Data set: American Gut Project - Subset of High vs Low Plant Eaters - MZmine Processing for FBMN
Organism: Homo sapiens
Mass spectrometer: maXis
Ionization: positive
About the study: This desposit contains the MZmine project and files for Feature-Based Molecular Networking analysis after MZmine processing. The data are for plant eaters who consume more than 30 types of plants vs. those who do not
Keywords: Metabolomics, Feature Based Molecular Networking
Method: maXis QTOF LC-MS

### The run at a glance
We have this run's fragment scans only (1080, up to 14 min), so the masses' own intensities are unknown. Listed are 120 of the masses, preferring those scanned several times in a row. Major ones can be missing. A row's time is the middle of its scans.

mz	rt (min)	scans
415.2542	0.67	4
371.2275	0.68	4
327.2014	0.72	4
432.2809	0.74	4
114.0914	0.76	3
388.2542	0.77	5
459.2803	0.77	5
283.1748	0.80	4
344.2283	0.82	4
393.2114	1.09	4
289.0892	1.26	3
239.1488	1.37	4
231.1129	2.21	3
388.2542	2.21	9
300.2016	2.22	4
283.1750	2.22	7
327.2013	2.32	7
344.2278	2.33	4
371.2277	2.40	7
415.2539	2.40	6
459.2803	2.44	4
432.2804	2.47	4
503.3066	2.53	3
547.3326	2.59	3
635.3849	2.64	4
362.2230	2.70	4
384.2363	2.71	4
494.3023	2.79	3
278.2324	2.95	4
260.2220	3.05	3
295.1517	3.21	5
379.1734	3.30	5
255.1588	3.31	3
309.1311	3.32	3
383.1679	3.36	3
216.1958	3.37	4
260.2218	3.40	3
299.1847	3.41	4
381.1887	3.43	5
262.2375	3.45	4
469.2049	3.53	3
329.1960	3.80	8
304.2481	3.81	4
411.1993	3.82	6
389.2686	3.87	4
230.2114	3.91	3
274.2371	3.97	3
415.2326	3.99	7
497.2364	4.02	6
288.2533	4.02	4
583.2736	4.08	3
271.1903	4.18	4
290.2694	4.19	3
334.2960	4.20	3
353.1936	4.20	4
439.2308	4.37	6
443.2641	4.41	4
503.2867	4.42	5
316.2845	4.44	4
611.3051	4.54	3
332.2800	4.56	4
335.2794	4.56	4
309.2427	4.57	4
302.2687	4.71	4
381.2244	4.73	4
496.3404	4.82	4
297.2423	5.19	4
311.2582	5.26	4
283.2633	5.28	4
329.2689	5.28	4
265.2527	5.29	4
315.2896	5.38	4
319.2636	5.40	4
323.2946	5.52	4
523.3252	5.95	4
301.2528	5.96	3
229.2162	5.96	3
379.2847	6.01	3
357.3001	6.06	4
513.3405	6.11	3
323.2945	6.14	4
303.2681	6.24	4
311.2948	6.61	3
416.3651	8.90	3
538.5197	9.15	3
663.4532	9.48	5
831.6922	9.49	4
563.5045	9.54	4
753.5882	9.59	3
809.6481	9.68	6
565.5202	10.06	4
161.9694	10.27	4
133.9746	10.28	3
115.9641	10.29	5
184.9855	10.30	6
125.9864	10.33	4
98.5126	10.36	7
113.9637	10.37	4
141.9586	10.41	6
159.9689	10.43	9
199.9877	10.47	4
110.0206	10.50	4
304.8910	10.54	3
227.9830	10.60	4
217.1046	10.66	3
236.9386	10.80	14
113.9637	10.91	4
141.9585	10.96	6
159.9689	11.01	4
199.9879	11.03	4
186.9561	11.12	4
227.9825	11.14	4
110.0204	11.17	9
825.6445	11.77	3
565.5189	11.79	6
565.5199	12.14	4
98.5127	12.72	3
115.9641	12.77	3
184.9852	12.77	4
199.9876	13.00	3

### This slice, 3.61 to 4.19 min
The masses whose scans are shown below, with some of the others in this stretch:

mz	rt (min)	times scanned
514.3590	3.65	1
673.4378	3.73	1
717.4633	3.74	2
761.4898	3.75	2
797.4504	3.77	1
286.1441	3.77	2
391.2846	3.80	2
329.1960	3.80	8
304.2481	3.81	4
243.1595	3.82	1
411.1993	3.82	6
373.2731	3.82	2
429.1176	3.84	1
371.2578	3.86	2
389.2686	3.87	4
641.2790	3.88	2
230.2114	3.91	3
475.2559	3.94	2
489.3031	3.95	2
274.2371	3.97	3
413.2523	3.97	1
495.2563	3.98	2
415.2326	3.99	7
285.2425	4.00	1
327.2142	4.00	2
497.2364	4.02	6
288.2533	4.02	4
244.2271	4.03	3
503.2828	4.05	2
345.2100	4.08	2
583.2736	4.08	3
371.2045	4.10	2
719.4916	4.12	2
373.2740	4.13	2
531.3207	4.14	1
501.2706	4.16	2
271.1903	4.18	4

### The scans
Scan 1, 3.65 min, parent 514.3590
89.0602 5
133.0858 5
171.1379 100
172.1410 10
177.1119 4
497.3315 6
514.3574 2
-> [M+NH4]+ of C24H48O10; best candidate, uncertain: CCCCCCCC(=O)OCCOCCOCCOCCOCCOCCOCCOCCO. Confidence 0.69.
Structure candidates for C24H48O10 [M+NH4]+, most likely first: 0.69 CCCCCCCC(=O)OCCOCCOCCOCCOCCOCCOCCOCCO; 0.31 none of these
Assigned peaks: 514.3574 precursor; 497.3315 C24H49O10+ (loss of NH3); 171.1379 C10H19O2+; 133.0858 C6H13O3+; 89.0602 C4H9O2+

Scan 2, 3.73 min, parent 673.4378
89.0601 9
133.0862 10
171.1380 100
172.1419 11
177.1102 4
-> [M+H]+ of C32H64O14; best candidate, uncertain: CCCCCCCC(=O)OCCOCCOCCOCCOCCOCCOCCOCCOCCOCCOCCOCCO. Confidence 0.69. Likely class: Fatty Acyls.
Structure candidates for C32H64O14 [M+H]+, most likely first: 0.69 CCCCCCCC(=O)OCCOCCOCCOCCOCCOCCOCCOCCOCCOCCOCCOCCO; 0.08 CCCCC(CC)C(=O)OCCOCCOCCOCCOCCOCCOCCOCCOCCOCCOCCOCCO; 0.23 none of these
Assigned peaks: 171.1380 C10H19O2+; 133.0862 C6H13O3+; 89.0601 C4H9O2+

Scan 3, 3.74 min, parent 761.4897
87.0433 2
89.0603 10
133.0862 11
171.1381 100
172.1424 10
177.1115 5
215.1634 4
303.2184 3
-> [M+H]+ of C36H72O16; best candidate, uncertain: CCCCCCCC(=O)OCCOCCOCCOCCOCCOCCOCCOCCOCCOCCOCCOCCOCCOCCO. Confidence 0.70.
Structure candidates for C36H72O16 [M+H]+, most likely first: 0.70 CCCCCCCC(=O)OCCOCCOCCOCCOCCOCCOCCOCCOCCOCCOCCOCCOCCOCCO; 0.06 CCCCC(CC)C(=O)OCCOCCOCCOCCOCCOCCOCCOCCOCCOCCOCCOCCOCCOCCO; 0.24 none of these
Assigned peaks: 215.1634 C12H23O3+; 177.1115 C8H17O4+; 171.1381 C10H19O2+; 133.0862 C6H13O3+; 89.0603 C4H9O2+

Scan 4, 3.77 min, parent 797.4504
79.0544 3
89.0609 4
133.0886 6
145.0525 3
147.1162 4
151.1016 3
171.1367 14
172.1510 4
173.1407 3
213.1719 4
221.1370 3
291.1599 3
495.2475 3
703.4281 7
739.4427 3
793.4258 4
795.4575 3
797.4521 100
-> Fragments with one fitting formula: 79.0544 C6H7+.

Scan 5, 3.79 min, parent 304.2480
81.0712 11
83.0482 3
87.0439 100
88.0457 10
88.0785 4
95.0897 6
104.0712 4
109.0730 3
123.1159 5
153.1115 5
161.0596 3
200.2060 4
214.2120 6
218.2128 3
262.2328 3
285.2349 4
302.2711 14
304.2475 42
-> Tentative composition C16H34NO4+. Confidence 0.83.
Assigned peaks: 304.2475 precursor; 104.0712 C4H10NO2+; 87.0439 C4H7O2+

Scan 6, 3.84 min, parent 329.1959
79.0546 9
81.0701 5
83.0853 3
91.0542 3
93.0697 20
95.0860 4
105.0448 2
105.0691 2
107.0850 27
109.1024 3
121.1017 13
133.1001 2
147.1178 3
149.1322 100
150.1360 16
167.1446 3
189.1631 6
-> Ion C17H29O6+, likely [M+H]+ of C17H28O6; structure open. Confidence 0.89.
Assigned peaks: 189.1631 C14H21+ (loss of C3H8O6); 149.1322 C11H17+ (loss of C6H12O6); 121.1017 C9H13+; 107.0850 C8H11+; 95.0860 C7H11+; 93.0697 C7H9+; 81.0701 C6H9+; 79.0546 C6H7+

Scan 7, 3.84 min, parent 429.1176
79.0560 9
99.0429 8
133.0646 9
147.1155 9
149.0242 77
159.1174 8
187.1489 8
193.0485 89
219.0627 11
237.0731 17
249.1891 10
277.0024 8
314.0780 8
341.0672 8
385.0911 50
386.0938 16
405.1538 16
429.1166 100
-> Tentative composition C22H21O9+.

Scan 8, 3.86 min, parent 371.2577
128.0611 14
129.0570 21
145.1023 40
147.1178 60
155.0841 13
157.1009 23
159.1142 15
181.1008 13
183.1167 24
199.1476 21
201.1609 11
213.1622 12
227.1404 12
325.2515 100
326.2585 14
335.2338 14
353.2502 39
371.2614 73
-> Losses from the precursor: CH2O2 to 325.2515. Fragments with one fitting formula: 157.1009 C12H13+.

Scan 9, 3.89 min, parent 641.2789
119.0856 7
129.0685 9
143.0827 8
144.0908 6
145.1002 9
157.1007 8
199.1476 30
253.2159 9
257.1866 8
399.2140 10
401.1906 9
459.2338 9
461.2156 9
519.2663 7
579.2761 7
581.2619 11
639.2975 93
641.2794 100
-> Fragments with one fitting formula: 119.0856 C9H11+.

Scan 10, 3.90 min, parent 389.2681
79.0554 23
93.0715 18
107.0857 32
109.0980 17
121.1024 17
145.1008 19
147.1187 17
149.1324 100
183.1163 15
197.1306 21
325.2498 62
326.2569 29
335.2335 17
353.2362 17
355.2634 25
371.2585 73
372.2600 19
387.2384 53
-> The ion is C24H37O4+. A better scan would help confirm this.

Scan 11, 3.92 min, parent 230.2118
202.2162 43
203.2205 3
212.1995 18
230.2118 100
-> Ion C13H28NO2+, likely [M+H]+ of C13H27NO2; structure open. A better scan would help confirm this. Confidence 0.87.
Assigned peaks: 230.2118 precursor; 202.2162 C12H28NO+ (loss of CO)

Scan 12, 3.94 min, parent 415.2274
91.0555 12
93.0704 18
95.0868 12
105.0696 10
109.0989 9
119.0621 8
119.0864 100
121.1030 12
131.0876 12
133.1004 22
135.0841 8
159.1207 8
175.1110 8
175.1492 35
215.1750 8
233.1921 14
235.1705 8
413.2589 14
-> Fragments with one fitting formula: 105.0696 C8H9+, 93.0704 C7H9+.

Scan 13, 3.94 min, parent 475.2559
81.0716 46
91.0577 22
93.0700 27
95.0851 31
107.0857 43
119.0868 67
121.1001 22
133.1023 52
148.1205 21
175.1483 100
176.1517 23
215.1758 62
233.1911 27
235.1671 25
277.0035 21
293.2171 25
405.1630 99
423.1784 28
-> Fragments with one fitting formula: 107.0857 C8H11+, 95.0851 C7H11+, 93.0700 C7H9+.

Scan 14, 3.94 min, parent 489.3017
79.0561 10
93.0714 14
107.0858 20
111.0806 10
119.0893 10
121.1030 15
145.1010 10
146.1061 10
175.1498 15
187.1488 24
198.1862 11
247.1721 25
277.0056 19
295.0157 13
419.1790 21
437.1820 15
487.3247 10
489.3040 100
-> Tentative composition C27H46NaO4S+. A better scan would help confirm this.

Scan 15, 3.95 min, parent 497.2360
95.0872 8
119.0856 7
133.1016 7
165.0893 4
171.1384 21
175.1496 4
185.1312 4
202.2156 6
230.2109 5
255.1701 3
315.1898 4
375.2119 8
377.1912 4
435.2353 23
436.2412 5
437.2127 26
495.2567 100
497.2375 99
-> Tentative composition C23H38NaO10+. This ion alone may not settle the call.

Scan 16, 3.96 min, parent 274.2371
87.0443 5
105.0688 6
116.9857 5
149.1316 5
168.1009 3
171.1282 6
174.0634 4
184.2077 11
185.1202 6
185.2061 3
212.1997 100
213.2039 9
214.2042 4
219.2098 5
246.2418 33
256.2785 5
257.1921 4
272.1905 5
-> Losses from the precursor: CO to 246.2418. Fragments with one fitting formula: 87.0443 C4H7O2+.

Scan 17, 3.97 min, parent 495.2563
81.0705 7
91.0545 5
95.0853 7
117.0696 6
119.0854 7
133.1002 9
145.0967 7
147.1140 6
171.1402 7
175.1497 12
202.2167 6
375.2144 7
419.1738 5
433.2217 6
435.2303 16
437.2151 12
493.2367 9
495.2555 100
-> Tentative composition C24H40NaO9+.

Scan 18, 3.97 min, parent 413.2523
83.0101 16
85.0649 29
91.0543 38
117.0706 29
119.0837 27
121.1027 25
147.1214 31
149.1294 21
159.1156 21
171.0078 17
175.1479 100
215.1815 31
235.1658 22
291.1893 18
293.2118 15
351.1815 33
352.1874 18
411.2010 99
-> Tentative composition C22H37O7+. A better scan would help confirm this.

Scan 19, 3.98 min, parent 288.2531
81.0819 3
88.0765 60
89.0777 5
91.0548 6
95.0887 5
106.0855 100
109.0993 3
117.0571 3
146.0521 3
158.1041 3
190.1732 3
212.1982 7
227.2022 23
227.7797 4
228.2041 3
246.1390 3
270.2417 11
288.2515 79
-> Losses from the precursor: H2O to 270.2417.

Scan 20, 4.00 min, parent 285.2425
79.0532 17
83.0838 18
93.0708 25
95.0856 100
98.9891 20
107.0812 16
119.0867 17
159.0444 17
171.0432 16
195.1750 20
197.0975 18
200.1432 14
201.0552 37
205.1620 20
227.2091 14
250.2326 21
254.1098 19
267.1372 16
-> The ion is C17H33O3+. Much of the strong signal is not assigned to this ion.

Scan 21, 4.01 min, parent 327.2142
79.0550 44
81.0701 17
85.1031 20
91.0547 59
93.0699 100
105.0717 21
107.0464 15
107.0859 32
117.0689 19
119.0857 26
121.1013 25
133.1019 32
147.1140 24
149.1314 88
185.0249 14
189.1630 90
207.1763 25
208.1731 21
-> Fragments with one fitting formula: 121.1013 C9H13+, 119.0857 C9H11+, 107.0859 C8H11+, 93.0699 C7H9+, 91.0547 C7H7+, 81.0701 C6H9+. Often a marker: 91.0547 (benzyl or tropylium); isomers are possible.

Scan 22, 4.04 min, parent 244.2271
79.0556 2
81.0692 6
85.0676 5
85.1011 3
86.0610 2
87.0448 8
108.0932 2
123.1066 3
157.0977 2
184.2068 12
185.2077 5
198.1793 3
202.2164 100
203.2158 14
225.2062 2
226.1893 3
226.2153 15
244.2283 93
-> Ion C14H30NO2+, likely [M+H]+ of C14H29NO2; structure open. A better scan would help confirm this. Confidence 0.88.
Assigned peaks: 244.2283 precursor; 202.2164 C12H28NO+ (loss of C2H2O); 184.2068 C12H26N+ (loss of C2H4O2); 87.0448 C4H7O2+ (loss of C10H23N); 81.0692 C6H9+

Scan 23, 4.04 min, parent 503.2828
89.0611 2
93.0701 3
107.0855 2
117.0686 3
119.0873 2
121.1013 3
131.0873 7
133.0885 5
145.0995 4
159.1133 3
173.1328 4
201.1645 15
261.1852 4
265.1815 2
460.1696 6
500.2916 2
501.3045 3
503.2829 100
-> Fragments with one fitting formula: 173.1328 C13H17+, 159.1133 C7H15N2O2+, 121.1013 C9H13+, 107.0855 C8H11+, 93.0701 C7H9+.

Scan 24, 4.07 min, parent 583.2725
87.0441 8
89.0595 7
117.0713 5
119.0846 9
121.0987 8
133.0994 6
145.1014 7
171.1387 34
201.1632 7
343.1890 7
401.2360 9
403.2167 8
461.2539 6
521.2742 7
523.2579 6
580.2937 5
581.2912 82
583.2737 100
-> Fragments with one fitting formula: 171.1387 C10H19O2+, 145.1014 C11H13+, 89.0595 C4H9O2+, 87.0441 C4H7O2+.

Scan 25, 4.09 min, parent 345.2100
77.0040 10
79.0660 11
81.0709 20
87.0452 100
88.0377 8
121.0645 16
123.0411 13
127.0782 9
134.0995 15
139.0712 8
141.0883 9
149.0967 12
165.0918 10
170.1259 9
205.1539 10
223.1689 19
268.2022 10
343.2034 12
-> Fragments with one fitting formula: 121.0645 C8H9O+.

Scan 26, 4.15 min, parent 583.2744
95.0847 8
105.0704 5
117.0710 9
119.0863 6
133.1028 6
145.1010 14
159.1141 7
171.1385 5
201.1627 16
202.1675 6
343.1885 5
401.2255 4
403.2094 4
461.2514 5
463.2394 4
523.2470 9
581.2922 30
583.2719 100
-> Fragments with one fitting formula: 171.1385 C10H19O2+, 145.1010 C11H13+, 105.0704 C8H9+.

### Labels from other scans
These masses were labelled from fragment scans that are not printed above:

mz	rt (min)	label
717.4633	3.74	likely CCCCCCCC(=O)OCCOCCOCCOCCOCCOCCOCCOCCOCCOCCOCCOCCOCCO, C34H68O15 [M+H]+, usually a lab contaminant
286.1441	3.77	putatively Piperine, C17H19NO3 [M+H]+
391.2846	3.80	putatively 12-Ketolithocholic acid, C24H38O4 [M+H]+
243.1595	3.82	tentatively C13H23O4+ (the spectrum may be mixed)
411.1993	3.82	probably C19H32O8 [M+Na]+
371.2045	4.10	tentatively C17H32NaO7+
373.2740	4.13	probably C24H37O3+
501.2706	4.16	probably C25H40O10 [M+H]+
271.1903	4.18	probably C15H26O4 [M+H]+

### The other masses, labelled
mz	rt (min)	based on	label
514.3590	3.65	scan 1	tentatively CCCCCCCC(=O)OCCOCCOCCOCCOCCOCCOCCOCCO, C24H48O10 [M+NH4]+, usually a lab contaminant
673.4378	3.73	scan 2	tentatively CCCCCCCC(=O)OCCOCCOCCOCCOCCOCCOCCOCCOCCOCCOCCOCCO, C32H64O14 [M+H]+, usually a lab contaminant
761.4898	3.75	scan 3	tentatively CCCCCCCC(=O)OCCOCCOCCOCCOCCOCCOCCOCCOCCOCCOCCOCCOCCOCCO, C36H72O16 [M+H]+, usually a lab contaminant
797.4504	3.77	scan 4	unknown
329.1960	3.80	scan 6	probably C17H28O6 [M+H]+
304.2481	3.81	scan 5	tentatively C16H34NO4+
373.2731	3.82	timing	probably [M+H-H2O]+ of the molecule that gives 391.2846 (putatively 12-Ketolithocholic acid)
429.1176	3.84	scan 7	tentatively C22H21O9+
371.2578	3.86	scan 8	unknown
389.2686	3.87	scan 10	probably C24H37O4+
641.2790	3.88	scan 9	unknown
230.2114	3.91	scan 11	probably C13H27NO2 [M+H]+
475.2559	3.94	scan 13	unknown
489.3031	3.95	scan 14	tentatively C27H46NaO4S+
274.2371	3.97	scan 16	unknown
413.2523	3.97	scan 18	tentatively C22H37O7+
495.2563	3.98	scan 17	tentatively C24H40NaO9+
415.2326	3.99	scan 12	unknown
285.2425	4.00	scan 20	probably C17H33O3+ (the spectrum may be mixed)
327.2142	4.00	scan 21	unknown
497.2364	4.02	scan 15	tentatively C23H38NaO10+
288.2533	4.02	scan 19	unknown
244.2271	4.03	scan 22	probably C14H29NO2 [M+H]+
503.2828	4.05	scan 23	unknown
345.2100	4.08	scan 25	unknown
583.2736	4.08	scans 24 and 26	unknown
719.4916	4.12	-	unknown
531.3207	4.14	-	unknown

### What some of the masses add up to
- At 3.80 min, 2 masses probably come from one molecule, putatively 12-Ketolithocholic acid (C24H38O4): 391.2846 [M+H]+ and 373.2731 [M+H-H2O]+.